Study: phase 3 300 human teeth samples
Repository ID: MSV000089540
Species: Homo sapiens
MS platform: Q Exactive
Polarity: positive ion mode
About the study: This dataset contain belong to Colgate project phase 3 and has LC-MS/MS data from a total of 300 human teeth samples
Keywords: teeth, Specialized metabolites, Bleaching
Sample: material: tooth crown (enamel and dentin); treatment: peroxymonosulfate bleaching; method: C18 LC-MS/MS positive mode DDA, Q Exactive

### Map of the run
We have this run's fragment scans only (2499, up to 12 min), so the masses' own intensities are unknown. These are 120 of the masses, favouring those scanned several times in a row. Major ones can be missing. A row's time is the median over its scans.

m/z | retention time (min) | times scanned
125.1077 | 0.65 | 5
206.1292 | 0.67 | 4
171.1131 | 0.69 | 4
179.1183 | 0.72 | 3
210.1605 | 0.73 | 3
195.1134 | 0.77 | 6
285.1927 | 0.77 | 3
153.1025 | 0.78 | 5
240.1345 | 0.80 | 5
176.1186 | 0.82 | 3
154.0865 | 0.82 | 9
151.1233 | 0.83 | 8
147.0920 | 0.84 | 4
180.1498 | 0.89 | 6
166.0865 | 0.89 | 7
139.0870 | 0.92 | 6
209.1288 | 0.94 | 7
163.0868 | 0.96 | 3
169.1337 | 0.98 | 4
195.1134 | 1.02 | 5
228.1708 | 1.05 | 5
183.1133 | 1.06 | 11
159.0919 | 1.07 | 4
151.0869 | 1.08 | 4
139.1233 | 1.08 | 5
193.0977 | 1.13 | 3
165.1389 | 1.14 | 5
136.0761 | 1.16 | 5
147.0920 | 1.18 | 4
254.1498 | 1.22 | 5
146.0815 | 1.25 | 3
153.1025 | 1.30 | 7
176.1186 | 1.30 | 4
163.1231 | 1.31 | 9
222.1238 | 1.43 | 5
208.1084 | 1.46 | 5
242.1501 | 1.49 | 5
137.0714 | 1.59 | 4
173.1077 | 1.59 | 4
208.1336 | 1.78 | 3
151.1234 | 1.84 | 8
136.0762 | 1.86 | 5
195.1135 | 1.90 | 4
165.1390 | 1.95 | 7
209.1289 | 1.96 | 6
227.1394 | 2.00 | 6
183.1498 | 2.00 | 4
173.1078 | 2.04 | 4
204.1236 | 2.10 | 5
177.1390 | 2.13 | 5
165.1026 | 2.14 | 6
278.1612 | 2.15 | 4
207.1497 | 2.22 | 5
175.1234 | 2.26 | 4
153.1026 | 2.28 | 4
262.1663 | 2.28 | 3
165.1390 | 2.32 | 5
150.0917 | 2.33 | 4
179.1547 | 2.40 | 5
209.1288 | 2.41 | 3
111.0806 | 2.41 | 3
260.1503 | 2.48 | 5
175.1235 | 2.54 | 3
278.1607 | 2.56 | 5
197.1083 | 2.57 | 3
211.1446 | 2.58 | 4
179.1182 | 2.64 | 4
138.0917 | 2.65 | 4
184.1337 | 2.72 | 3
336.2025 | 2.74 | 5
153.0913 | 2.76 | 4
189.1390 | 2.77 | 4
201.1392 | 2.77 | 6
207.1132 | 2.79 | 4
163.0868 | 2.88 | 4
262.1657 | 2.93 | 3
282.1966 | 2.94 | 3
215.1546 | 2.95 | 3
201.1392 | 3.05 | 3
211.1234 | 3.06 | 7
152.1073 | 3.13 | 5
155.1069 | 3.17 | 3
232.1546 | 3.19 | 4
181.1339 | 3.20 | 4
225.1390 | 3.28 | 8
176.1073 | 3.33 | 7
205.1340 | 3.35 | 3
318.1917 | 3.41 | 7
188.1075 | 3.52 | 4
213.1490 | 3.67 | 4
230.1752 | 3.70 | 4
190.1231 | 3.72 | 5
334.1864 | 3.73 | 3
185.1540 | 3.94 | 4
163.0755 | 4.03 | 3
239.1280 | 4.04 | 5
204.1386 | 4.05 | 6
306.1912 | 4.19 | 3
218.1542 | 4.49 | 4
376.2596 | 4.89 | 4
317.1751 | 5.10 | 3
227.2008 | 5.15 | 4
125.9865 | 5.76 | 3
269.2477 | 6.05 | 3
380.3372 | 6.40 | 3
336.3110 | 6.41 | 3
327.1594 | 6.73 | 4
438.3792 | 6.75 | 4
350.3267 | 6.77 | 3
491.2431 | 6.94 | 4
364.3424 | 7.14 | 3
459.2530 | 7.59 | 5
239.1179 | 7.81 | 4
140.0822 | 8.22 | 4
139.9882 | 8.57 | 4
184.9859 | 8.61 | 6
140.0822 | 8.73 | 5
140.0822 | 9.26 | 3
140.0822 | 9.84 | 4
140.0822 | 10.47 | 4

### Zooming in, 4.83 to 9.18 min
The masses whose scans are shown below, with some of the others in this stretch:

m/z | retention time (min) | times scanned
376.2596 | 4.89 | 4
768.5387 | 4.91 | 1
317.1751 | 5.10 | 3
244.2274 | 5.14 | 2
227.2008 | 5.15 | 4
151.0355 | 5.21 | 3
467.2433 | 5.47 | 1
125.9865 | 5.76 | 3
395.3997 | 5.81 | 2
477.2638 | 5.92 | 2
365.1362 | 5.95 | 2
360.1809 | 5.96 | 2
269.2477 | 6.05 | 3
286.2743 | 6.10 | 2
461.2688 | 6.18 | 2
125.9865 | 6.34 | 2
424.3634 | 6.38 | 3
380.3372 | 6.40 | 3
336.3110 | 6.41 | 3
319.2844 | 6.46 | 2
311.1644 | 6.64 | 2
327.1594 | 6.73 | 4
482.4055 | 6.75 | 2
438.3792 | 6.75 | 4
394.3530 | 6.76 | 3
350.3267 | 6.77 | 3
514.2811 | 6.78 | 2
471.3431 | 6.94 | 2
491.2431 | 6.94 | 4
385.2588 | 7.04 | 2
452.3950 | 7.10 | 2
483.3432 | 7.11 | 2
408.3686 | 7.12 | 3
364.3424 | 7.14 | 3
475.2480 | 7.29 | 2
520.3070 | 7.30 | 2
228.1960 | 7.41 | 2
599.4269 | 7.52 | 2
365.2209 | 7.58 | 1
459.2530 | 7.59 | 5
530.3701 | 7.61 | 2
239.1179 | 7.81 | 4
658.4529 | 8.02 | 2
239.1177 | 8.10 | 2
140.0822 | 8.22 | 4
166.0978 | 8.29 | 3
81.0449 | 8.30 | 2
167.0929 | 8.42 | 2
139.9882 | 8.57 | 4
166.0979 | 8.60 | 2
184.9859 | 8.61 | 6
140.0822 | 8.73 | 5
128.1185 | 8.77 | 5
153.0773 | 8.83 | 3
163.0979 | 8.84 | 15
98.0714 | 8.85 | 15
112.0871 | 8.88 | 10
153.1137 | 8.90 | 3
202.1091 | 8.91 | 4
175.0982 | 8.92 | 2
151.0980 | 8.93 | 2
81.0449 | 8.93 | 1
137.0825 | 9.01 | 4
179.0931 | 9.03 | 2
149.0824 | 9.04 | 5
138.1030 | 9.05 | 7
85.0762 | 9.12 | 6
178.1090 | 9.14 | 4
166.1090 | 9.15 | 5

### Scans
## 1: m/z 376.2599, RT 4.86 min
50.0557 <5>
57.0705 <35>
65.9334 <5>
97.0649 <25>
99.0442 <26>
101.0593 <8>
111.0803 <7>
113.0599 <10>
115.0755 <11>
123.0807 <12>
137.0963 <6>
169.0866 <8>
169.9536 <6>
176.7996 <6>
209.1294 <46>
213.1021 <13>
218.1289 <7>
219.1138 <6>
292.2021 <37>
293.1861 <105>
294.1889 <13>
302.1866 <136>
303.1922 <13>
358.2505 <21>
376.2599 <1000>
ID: Ion formula C21H34N3O3+; adduct and structure open.
Peaks: m/z 376.2599 C21H34N3O3+ precursor; m/z 358.2505 C21H32N3O2+ (H2O lost); m/z 302.1866 C17H24N3O2+ (C4H10O lost); m/z 293.1861 C16H25N2O3+ (C5H9N lost); m/z 292.2021 C16H26N3O2+ (C5H8O lost); m/z 219.1138 C12H15N2O2+; m/z 218.1289 C12H16N3O+; m/z 209.1294 C11H17N2O2+; m/z 169.0866 C9H13O3+; m/z 137.0963 C9H13O+; m/z 123.0807 C8H11O+; m/z 115.0755 C6H11O2+; m/z 113.0599 C6H9O2+; m/z 111.0803 C7H11O+; m/z 101.0593 C5H9O2+; m/z 99.0442 C5H7O2+; m/z 97.0649 C6H9O+; m/z 57.0705 C4H9+

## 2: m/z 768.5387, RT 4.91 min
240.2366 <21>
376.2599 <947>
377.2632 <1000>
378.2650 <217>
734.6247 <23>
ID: Likely formula C21H33N3O3 ([2M+NH4]+, ion C42H70N7O6+). Another ion of the same compound would help confirm this.
Peaks: m/z 376.2599 C21H34N3O3+

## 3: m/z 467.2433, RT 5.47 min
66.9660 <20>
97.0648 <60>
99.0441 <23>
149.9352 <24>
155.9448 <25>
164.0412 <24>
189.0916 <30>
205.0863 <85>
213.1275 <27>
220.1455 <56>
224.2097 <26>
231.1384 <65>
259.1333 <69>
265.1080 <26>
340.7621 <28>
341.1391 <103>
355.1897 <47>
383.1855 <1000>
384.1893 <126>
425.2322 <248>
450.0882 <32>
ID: Tentative composition C28H35O6+.
Peaks: m/z 425.2322 C26H33O5+ (C2H2O lost); m/z 383.1855 C23H27O5+ (C5H8O lost); m/z 341.1391 C20H21O5+; m/z 259.1333 C16H19O3+; m/z 231.1384 C15H19O2+; m/z 205.0863 C12H13O3+; m/z 97.0648 C6H9O+

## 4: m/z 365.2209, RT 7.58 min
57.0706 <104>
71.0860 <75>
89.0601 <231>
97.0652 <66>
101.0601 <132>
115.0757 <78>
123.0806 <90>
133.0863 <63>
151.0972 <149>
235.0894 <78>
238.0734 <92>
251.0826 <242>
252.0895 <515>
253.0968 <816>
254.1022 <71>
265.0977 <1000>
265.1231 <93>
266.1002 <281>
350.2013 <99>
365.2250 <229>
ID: Likely formula C23H28N2O2 ([M+H]+, ion C23H29N2O2+).
Ranked candidates for C23H28N2O2 [M+H]+: 1-(methylamino)-4-(octylamino)anthracene-9,10-dione, CCCCCCCCNc1ccc(NC)c2c1C(=O)c1ccccc1C2=O: 0.47; 1-(2-ethylhexylamino)-4-(methylamino)anthracene-9,10-dione, CCCCC(CC)CNc1ccc(NC)c2c1C(=O)c1ccccc1C2=O: 0.18; other: 0.35
Peaks: m/z 365.2250 C23H29N2O2+ precursor; m/z 265.1231 C18H17O2+; m/z 265.0977 C16H13N2O2+; m/z 252.0895 C15H12N2O2+•; m/z 251.0826 C15H11N2O2+; m/z 123.0806 C8H11O+; m/z 115.0757 C6H11O2+; m/z 101.0601 C5H9O2+; m/z 97.0652 C6H9O+; m/z 71.0860 C5H11+; m/z 57.0706 C4H9+

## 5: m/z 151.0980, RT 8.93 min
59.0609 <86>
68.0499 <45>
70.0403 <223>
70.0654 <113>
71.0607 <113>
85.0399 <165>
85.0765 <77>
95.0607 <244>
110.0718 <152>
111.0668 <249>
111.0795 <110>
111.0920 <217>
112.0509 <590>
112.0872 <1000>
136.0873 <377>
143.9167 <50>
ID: Ion formula C7H11N4+; adduct and structure open.
Peaks: m/z 112.0872 C5H10N3+ (C2HN lost); m/z 111.0920 C6H11N2+ (CN2 lost); m/z 111.0668 C4H7N4+ (C3H4 lost); m/z 110.0718 C5H8N3+ (C2H3N lost); m/z 95.0607 C5H7N2+ (C2H4N2 lost); m/z 85.0765 C4H9N2+ (C3H2N2 lost); m/z 71.0607 C3H7N2+ (C4H4N2 lost); m/z 70.0654 C4H8N+ (C3H3N3 lost); m/z 68.0499 C4H6N+ (C3H5N3 lost); m/z 59.0609 C2H7N2+ (C5H4N2 lost)

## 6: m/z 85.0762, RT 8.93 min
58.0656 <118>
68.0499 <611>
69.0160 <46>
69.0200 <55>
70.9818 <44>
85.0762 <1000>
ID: Ion formula C4H9N2+; adduct and structure open.
Peaks: m/z 85.0762 C4H9N2+ precursor; m/z 68.0499 C4H6N+ (NH3 lost); m/z 58.0656 C3H8N+ (HCN lost)

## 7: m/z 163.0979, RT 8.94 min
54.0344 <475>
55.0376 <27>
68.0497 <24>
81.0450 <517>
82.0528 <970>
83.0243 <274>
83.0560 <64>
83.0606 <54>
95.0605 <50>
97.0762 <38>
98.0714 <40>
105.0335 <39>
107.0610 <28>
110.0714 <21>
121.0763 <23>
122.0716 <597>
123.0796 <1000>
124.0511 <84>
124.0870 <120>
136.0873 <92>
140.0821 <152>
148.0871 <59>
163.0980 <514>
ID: Ion formula C8H11N4+; adduct and structure open.
Peaks: m/z 163.0980 C8H11N4+ precursor; m/z 136.0873 C7H10N3+ (HCN lost); m/z 124.0870 C6H10N3+ (C2HN lost); m/z 123.0796 C6H9N3+•; m/z 122.0716 C6H8N3+ (C2H3N lost); m/z 95.0605 C5H7N2+ (C3H4N2 lost); m/z 83.0606 C4H7N2+ (C4H4N2 lost); m/z 81.0450 C4H5N2+ (C4H6N2 lost); m/z 54.0344 C3H4N+

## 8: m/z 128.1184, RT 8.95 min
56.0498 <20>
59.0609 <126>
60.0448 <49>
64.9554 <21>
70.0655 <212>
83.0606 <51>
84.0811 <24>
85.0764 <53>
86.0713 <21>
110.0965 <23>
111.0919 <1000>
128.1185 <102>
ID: Ion formula C6H14N3+; adduct and structure open.
Ranked candidates for C6H13N3 [M+H]+: 2-(2-methyl-4,5-dihydroimidazol-1-yl)ethanamine, CC1=NCCN1CCN: 0.10; other: 0.90
Peaks: m/z 128.1185 C6H14N3+ precursor; m/z 111.0919 C6H11N2+ (NH3 lost); m/z 85.0764 C4H9N2+ (C2H5N lost); m/z 83.0606 C4H7N2+ (C2H7N lost); m/z 70.0655 C4H8N+ (C2H6N2 lost); m/z 59.0609 C2H7N2+ (C4H7N lost)

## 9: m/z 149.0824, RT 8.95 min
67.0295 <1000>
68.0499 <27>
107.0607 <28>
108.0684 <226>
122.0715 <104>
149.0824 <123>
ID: Ion formula C7H9N4+; adduct and structure open.
Peaks: m/z 149.0824 C7H9N4+ precursor; m/z 122.0715 C6H8N3+ (HCN lost); m/z 108.0684 C6H8N2+•; m/z 67.0295 C3H3N2+ (C4H6N2 lost)

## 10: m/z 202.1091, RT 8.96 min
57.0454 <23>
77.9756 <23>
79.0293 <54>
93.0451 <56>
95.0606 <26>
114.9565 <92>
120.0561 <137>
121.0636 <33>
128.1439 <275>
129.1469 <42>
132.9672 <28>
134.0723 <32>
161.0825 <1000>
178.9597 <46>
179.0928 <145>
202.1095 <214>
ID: Ion formula C10H12N5+; adduct and structure open.
Peaks: m/z 202.1095 C10H12N5+ precursor; m/z 161.0825 C8H9N4+ (C2H3N lost); m/z 120.0561 C6H6N3+ (C4H6N2 lost); m/z 93.0451 C5H5N2+; m/z 79.0293 C4H3N2+

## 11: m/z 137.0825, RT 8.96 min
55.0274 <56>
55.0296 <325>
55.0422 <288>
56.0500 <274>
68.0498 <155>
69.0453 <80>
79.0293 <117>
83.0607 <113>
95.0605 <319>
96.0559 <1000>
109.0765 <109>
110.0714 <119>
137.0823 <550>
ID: Ion formula C6H9N4+; adduct and structure open.
Peaks: m/z 137.0823 C6H9N4+ precursor; m/z 110.0714 C5H8N3+ (HCN lost); m/z 96.0559 C4H6N3+ (C2H3N lost); m/z 95.0605 C5H7N2+ (CH2N2 lost); m/z 83.0607 C4H7N2+ (C2H2N2 lost); m/z 79.0293 C4H3N2+ (C2H6N2 lost); m/z 69.0453 C3H5N2+ (C3H4N2 lost); m/z 68.0498 C4H6N+ (C2H3N3 lost); m/z 56.0500 C3H6N+ (C3H3N3 lost); m/z 55.0296 C2H3N2+ (C4H6N2 lost)

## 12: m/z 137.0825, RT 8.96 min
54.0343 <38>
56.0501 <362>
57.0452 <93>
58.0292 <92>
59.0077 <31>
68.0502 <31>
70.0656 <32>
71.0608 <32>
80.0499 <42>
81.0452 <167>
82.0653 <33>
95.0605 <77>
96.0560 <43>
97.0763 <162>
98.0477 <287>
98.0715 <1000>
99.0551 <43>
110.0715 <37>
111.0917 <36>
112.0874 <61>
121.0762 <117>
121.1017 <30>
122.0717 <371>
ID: Ion formula C6H9N4+; adduct and structure open.
Peaks: m/z 98.0715 C4H8N3+ (C2HN lost); m/z 97.0763 C5H9N2+ (CN2 lost); m/z 96.0560 C4H6N3+ (C2H3N lost); m/z 95.0605 C5H7N2+ (CH2N2 lost); m/z 81.0452 C4H5N2+ (C2H4N2 lost); m/z 80.0499 C5H6N+ (CH3N3 lost); m/z 57.0452 C2H5N2+ (C4H4N2 lost); m/z 56.0501 C3H6N+ (C3H3N3 lost)

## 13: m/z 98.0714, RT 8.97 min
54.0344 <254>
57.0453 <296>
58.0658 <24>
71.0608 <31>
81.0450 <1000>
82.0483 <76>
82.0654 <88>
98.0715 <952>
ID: Ion formula C4H8N3+; adduct and structure open.
Peaks: m/z 98.0715 C4H8N3+ precursor; m/z 81.0450 C4H5N2+ (NH3 lost); m/z 57.0453 C2H5N2+ (C2H3N lost); m/z 54.0344 C3H4N+ (CH4N2 lost)

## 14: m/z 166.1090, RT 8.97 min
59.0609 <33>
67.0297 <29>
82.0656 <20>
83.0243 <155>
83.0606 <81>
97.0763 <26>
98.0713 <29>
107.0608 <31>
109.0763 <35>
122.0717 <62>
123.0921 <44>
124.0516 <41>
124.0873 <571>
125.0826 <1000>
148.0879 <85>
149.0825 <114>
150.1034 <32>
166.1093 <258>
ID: Ion formula C7H12N5+; adduct and structure open.
Peaks: m/z 166.1093 C7H12N5+ precursor; m/z 149.0825 C7H9N4+ (NH3 lost); m/z 125.0826 C5H9N4+ (C2H3N lost); m/z 124.0873 C6H10N3+ (CH2N2 lost); m/z 122.0717 C6H8N3+ (CH4N2 lost); m/z 83.0606 C4H7N2+ (C3H5N3 lost)

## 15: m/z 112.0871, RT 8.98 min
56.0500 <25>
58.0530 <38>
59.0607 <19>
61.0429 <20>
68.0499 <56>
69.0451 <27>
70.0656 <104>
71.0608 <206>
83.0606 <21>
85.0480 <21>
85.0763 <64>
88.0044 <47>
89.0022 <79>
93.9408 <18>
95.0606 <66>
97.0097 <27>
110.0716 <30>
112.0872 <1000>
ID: Ion formula C5H10N3+; adduct and structure open. Likely class: Azoles.
Peaks: m/z 112.0872 C5H10N3+ precursor; m/z 95.0606 C5H7N2+ (NH3 lost); m/z 85.0763 C4H9N2+ (HCN lost); m/z 83.0606 C4H7N2+ (CH3N lost); m/z 71.0608 C3H7N2+ (C2H3N lost); m/z 70.0656 C4H8N+ (CH2N2 lost); m/z 69.0451 C3H5N2+ (C2H5N lost); m/z 68.0499 C4H6N+ (CH4N2 lost); m/z 59.0607 C2H7N2+ (C3H3N lost); m/z 56.0500 C3H6N+ (C2H4N2 lost)

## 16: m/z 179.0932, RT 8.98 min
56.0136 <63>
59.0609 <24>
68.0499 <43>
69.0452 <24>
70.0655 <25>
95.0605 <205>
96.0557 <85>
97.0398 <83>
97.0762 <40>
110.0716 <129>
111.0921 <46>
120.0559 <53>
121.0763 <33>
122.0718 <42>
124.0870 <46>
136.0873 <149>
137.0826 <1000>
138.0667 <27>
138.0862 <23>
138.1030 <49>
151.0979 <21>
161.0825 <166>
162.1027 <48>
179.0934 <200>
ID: Likely formula C8H10N4O ([M+H]+, ion C8H11N4O+).
Peaks: m/z 179.0934 C8H11N4O+ precursor; m/z 161.0825 C8H9N4+ (H2O lost); m/z 137.0826 C6H9N4+ (C2H2O lost); m/z 136.0873 C7H10N3+ (HNCO lost); m/z 124.0870 C6H10N3+ (C2HNO lost); m/z 122.0718 C6H8N3+ (C2H3NO lost); m/z 120.0559 C6H6N3+ (C2H5NO lost); m/z 111.0921 C6H11N2+ (C2N2O lost); m/z 110.0716 C5H8N3+ (C3H3NO lost); m/z 97.0762 C5H9N2+ (C3H2N2O lost); m/z 97.0398 C4H5N2O+ (C4H6N2 lost); m/z 96.0557 C4H6N3+ (C4H5NO lost); m/z 95.0605 C5H7N2+ (C3H4N2O lost); m/z 68.0499 C4H6N+; m/z 56.0136 C2H2NO+

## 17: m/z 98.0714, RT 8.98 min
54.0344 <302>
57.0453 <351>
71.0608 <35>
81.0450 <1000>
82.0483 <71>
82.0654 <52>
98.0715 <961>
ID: Ion formula C4H8N3+; adduct and structure open.
Peaks: m/z 98.0715 C4H8N3+ precursor; m/z 81.0450 C4H5N2+ (NH3 lost); m/z 57.0453 C2H5N2+ (C2H3N lost); m/z 54.0344 C3H4N+ (CH4N2 lost)

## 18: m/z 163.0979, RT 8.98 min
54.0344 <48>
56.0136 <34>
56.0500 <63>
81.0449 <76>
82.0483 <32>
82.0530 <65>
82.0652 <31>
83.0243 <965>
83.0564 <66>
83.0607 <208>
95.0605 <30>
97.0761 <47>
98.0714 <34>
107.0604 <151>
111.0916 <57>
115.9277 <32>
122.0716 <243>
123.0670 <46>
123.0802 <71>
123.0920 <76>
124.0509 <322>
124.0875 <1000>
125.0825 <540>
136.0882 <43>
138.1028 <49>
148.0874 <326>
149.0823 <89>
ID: Ion formula C8H11N4+; adduct and structure open.
Peaks: m/z 149.0823 C7H9N4+ (CH2 lost); m/z 136.0882 C7H10N3+ (HCN lost); m/z 125.0825 C5H9N4+ (C3H2 lost); m/z 124.0875 C6H10N3+ (C2HN lost); m/z 123.0920 C7H11N2+ (CN2 lost); m/z 123.0670 C5H7N4+ (C3H4 lost); m/z 122.0716 C6H8N3+ (C2H3N lost); m/z 107.0604 C6H7N2+ (C2H4N2 lost); m/z 97.0761 C5H9N2+ (C3H2N2 lost); m/z 83.0607 C4H7N2+ (C4H4N2 lost); m/z 81.0449 C4H5N2+ (C4H6N2 lost); m/z 56.0500 C3H6N+; m/z 54.0344 C3H4N+

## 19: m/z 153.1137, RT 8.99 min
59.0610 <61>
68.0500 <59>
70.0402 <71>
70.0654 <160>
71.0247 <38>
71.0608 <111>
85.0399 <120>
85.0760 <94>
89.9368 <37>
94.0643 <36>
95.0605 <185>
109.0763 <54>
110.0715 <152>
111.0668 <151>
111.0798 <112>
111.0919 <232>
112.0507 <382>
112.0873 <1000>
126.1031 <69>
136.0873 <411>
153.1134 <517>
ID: Ion formula C7H13N4+; adduct and structure open.
Peaks: m/z 153.1134 C7H13N4+ precursor; m/z 136.0873 C7H10N3+ (NH3 lost); m/z 126.1031 C6H12N3+ (HCN lost); m/z 112.0873 C5H10N3+ (C2H3N lost); m/z 111.0919 C6H11N2+ (CH2N2 lost); m/z 111.0668 C4H7N4+ (C3H6 lost); m/z 110.0715 C5H8N3+ (C2H5N lost); m/z 109.0763 C6H9N2+ (CH4N2 lost); m/z 95.0605 C5H7N2+ (C2H6N2 lost); m/z 85.0760 C4H9N2+ (C3H4N2 lost); m/z 71.0608 C3H7N2+ (C4H6N2 lost); m/z 70.0654 C4H8N+ (C3H5N3 lost); m/z 68.0500 C4H6N+ (C3H7N3 lost); m/z 59.0610 C2H7N2+ (C5H6N2 lost)

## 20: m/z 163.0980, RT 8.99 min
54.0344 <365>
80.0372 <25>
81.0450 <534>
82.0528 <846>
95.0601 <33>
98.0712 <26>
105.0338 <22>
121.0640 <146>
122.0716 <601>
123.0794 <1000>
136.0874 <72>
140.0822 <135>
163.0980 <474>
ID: Ion formula C8H11N4+; adduct and structure open.
Peaks: m/z 163.0980 C8H11N4+ precursor; m/z 136.0874 C7H10N3+ (HCN lost); m/z 123.0794 C6H9N3+•; m/z 122.0716 C6H8N3+ (C2H3N lost); m/z 121.0640 C6H7N3+•; m/z 81.0450 C4H5N2+ (C4H6N2 lost); m/z 54.0344 C3H4N+

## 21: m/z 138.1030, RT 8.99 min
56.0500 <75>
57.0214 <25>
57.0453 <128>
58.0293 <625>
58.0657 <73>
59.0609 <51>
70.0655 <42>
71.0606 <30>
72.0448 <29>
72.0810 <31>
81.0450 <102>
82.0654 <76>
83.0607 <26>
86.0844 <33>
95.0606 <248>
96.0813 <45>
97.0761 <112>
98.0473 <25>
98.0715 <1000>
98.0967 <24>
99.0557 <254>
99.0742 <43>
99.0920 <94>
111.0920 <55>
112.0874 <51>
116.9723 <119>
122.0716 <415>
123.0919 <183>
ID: Ion formula C7H12N3+; adduct and structure open.
Peaks: m/z 122.0716 C6H8N3+ (CH4 lost); m/z 112.0874 C5H10N3+ (C2H2 lost); m/z 111.0920 C6H11N2+ (HCN lost); m/z 99.0920 C5H11N2+ (C2HN lost); m/z 98.0715 C4H8N3+ (C3H4 lost); m/z 97.0761 C5H9N2+ (C2H3N lost); m/z 96.0813 C6H10N+ (CH2N2 lost); m/z 95.0606 C5H7N2+ (C2H5N lost); m/z 82.0654 C5H8N+ (C2H4N2 lost); m/z 81.0450 C4H5N2+ (C3H7N lost); m/z 70.0655 C4H8N+ (C3H4N2 lost); m/z 59.0609 C2H7N2+ (C5H5N lost); m/z 58.0657 C3H8N+ (C4H4N2 lost); m/z 57.0453 C2H5N2+ (C5H7N lost); m/z 56.0500 C3H6N+ (C4H6N2 lost)

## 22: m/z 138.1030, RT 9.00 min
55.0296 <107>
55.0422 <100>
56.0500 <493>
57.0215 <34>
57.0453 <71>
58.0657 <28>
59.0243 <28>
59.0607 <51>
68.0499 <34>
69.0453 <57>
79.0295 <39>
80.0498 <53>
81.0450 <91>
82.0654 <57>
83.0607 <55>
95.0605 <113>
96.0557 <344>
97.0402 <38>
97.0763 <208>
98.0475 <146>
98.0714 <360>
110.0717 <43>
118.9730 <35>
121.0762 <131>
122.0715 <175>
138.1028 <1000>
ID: Ion formula C7H12N3+; adduct and structure open.
Peaks: m/z 138.1028 C7H12N3+ precursor; m/z 122.0715 C6H8N3+ (CH4 lost); m/z 121.0762 C7H9N2+ (NH3 lost); m/z 110.0717 C5H8N3+ (C2H4 lost); m/z 98.0714 C4H8N3+ (C3H4 lost); m/z 97.0763 C5H9N2+ (C2H3N lost); m/z 96.0557 C4H6N3+ (C3H6 lost); m/z 95.0605 C5H7N2+ (C2H5N lost); m/z 83.0607 C4H7N2+ (C3H5N lost); m/z 82.0654 C5H8N+ (C2H4N2 lost); m/z 81.0450 C4H5N2+ (C3H7N lost); m/z 80.0498 C5H6N+ (C2H6N2 lost); m/z 79.0295 C4H3N2+ (C3H9N lost); m/z 69.0453 C3H5N2+ (C4H7N lost); m/z 68.0499 C4H6N+ (C3H6N2 lost); m/z 59.0607 C2H7N2+ (C5H5N lost); m/z 58.0657 C3H8N+ (C4H4N2 lost); m/z 57.0453 C2H5N2+ (C5H7N lost); m/z 56.0500 C3H6N+ (C4H6N2 lost); m/z 55.0296 C2H3N2+ (C5H9N lost)

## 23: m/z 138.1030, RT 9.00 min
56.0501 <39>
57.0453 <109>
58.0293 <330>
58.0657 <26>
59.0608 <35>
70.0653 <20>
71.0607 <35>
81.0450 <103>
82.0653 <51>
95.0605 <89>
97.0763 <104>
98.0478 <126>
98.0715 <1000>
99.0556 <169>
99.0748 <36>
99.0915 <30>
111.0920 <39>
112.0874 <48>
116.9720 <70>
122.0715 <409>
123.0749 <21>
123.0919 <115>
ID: Ion formula C7H12N3+; adduct and structure open.
Peaks: m/z 122.0715 C6H8N3+ (CH4 lost); m/z 112.0874 C5H10N3+ (C2H2 lost); m/z 98.0715 C4H8N3+ (C3H4 lost); m/z 97.0763 C5H9N2+ (C2H3N lost); m/z 95.0605 C5H7N2+ (C2H5N lost); m/z 82.0653 C5H8N+ (C2H4N2 lost); m/z 81.0450 C4H5N2+ (C3H7N lost); m/z 57.0453 C2H5N2+ (C5H7N lost)

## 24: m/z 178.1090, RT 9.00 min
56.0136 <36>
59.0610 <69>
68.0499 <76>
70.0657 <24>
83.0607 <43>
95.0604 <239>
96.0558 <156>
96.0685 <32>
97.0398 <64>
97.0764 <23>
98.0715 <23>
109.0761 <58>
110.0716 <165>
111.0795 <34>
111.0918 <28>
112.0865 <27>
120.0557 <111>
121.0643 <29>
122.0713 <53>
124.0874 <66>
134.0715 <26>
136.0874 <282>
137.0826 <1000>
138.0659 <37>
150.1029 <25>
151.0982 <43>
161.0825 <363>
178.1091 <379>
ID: Ion formula C8H12N5+; adduct and structure open.
Peaks: m/z 178.1091 C8H12N5+ precursor; m/z 161.0825 C8H9N4+ (NH3 lost); m/z 151.0982 C7H11N4+ (HCN lost); m/z 137.0826 C6H9N4+ (C2H3N lost); m/z 136.0874 C7H10N3+ (CH2N2 lost); m/z 124.0874 C6H10N3+ (C2H2N2 lost); m/z 122.0713 C6H8N3+ (C2H4N2 lost); m/z 120.0557 C6H6N3+ (C2H6N2 lost); m/z 110.0716 C5H8N3+ (C3H4N2 lost); m/z 109.0761 C6H9N2+ (C2H3N3 lost); m/z 96.0558 C4H6N3+ (C4H6N2 lost); m/z 95.0604 C5H7N2+ (C3H5N3 lost); m/z 83.0607 C4H7N2+ (C4H5N3 lost); m/z 68.0499 C4H6N+; m/z 59.0610 C2H7N2+

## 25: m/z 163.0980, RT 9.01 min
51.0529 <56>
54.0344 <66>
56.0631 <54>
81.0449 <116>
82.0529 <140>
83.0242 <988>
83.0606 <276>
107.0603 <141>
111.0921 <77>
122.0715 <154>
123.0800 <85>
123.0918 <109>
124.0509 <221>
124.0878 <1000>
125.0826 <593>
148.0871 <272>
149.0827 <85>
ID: Ion formula C8H11N4+; adduct and structure open.
Peaks: m/z 149.0827 C7H9N4+ (CH2 lost); m/z 125.0826 C5H9N4+ (C3H2 lost); m/z 124.0878 C6H10N3+ (C2HN lost); m/z 123.0918 C7H11N2+ (CN2 lost); m/z 122.0715 C6H8N3+ (C2H3N lost); m/z 107.0603 C6H7N2+ (C2H4N2 lost); m/z 83.0606 C4H7N2+ (C4H4N2 lost); m/z 81.0449 C4H5N2+ (C4H6N2 lost); m/z 54.0344 C3H4N+

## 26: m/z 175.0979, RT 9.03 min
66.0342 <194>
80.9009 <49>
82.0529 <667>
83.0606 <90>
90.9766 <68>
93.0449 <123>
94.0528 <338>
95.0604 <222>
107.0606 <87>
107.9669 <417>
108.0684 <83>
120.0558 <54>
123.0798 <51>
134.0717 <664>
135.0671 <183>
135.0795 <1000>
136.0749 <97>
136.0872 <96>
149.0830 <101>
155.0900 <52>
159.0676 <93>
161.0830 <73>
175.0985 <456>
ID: Ion formula C9H11N4+; adduct and structure open.
Peaks: m/z 175.0985 C9H11N4+ precursor; m/z 161.0830 C8H9N4+ (CH2 lost); m/z 159.0676 C8H7N4+ (CH4 lost); m/z 149.0830 C7H9N4+ (C2H2 lost); m/z 136.0872 C7H10N3+ (C2HN lost); m/z 135.0795 C7H9N3+•; m/z 135.0671 C6H7N4+ (C3H4 lost); m/z 134.0717 C7H8N3+ (C2H3N lost); m/z 120.0558 C6H6N3+ (C3H5N lost); m/z 107.0606 C6H7N2+ (C3H4N2 lost); m/z 95.0604 C5H7N2+ (C4H4N2 lost); m/z 94.0528 C5H6N2+•; m/z 93.0449 C5H5N2+ (C4H6N2 lost); m/z 83.0606 C4H7N2+ (C5H4N2 lost); m/z 66.0342 C4H4N+

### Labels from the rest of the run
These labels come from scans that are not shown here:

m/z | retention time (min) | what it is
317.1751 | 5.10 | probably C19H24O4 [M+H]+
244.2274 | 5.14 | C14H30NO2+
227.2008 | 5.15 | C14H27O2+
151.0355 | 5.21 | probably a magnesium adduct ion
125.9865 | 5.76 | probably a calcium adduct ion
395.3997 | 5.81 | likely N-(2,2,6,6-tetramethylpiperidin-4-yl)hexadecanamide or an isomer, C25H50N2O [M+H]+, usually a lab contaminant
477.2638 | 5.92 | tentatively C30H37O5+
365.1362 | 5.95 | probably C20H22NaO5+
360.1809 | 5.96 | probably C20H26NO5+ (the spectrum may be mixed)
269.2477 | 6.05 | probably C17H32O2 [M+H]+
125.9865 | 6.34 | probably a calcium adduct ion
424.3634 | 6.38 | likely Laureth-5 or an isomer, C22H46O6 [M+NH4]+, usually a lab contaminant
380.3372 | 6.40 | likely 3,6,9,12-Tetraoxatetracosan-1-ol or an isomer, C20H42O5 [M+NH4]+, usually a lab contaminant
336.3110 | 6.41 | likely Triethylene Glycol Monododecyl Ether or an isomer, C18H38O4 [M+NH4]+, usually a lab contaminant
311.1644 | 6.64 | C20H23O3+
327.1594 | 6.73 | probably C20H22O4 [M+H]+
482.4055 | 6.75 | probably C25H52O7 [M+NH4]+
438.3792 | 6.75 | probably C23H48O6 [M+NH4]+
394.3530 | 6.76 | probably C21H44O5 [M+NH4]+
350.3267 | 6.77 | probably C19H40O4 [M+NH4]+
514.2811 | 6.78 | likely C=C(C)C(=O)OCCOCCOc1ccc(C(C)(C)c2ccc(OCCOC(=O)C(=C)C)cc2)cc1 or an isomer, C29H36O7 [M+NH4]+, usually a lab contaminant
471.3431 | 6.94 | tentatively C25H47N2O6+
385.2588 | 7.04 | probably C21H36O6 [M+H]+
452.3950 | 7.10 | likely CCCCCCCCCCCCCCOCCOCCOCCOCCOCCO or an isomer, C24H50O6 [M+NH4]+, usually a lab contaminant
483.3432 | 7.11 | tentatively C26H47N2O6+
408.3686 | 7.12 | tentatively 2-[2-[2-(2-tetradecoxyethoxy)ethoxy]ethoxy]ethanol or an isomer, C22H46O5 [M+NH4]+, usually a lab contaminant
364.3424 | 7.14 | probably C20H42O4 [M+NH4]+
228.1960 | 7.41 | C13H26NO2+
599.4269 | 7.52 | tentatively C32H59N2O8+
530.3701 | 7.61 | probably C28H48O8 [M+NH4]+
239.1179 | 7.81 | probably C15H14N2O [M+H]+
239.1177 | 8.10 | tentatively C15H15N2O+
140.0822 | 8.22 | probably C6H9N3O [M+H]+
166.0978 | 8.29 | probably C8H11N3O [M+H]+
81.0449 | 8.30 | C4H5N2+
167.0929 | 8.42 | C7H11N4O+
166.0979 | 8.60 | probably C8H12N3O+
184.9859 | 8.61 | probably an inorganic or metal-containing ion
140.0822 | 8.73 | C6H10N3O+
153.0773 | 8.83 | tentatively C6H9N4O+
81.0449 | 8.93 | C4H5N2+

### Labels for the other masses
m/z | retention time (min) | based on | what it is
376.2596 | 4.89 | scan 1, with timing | probably [M+H]+ of the molecule that gives 768.5387 (C21H33N3O3)
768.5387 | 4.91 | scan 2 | probably C21H33N3O3 [2M+NH4]+
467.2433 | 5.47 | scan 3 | tentatively C28H35O6+
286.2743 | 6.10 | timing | probably [M+NH4]+ of the molecule that gives 269.2477 (C17H32O2)
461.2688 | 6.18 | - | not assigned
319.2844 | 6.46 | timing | probably [M+H]+ of the molecule that gives 336.3110 (likely Triethylene Glycol Monododecyl Ether or an isomer), usually a lab contaminant
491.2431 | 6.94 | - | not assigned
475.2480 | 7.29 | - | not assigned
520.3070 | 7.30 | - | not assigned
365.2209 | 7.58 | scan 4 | probably C23H28N2O2 [M+H]+
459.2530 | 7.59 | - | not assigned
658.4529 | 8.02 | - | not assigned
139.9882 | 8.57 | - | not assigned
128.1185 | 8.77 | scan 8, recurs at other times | C6H14N3+ (perhaps background, or a peak's tail)
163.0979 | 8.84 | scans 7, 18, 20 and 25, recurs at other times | C8H11N4+ (perhaps background, or a peak's tail)
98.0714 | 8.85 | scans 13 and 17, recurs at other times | C4H8N3+ (perhaps background, or a peak's tail)
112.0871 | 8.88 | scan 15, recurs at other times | C5H10N3+ (perhaps background, or a peak's tail)
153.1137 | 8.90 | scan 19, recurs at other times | C7H13N4+ (perhaps background, or a peak's tail)
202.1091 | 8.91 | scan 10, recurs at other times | C10H12N5+ (perhaps background, or a peak's tail)
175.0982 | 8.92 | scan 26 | C9H11N4+
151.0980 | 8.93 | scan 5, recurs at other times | C7H11N4+ (perhaps background, or a peak's tail)
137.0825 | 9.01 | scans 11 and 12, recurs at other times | C6H9N4+ (perhaps background, or a peak's tail)
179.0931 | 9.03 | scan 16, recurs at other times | probably C8H10N4O [M+H]+ (perhaps background, or a peak's tail)
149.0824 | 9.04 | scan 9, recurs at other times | C7H9N4+ (perhaps background, or a peak's tail)
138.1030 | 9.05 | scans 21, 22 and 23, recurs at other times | C7H12N3+ (perhaps background, or a peak's tail)
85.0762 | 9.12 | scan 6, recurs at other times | C4H9N2+ (perhaps background, or a peak's tail)
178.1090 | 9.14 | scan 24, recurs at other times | C8H12N5+ (perhaps background, or a peak's tail)
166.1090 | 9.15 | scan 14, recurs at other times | C7H12N5+ (perhaps background, or a peak's tail)

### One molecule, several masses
- At 4.91 min, 2 masses probably come from one molecule, C21H33N3O3: 768.5387 [2M+NH4]+ and 376.2596 [M+H]+.
- At 6.05 min, 2 masses probably come from one molecule, C17H32O2: 269.2477 [M+H]+ and 286.2743 [M+NH4]+.
- At 6.41 min, 2 masses probably come from one molecule, likely Triethylene Glycol Monododecyl Ether or an isomer (C18H38O4), usually a lab contaminant: 336.3110 [M+NH4]+ and 319.2844 [M+H]+.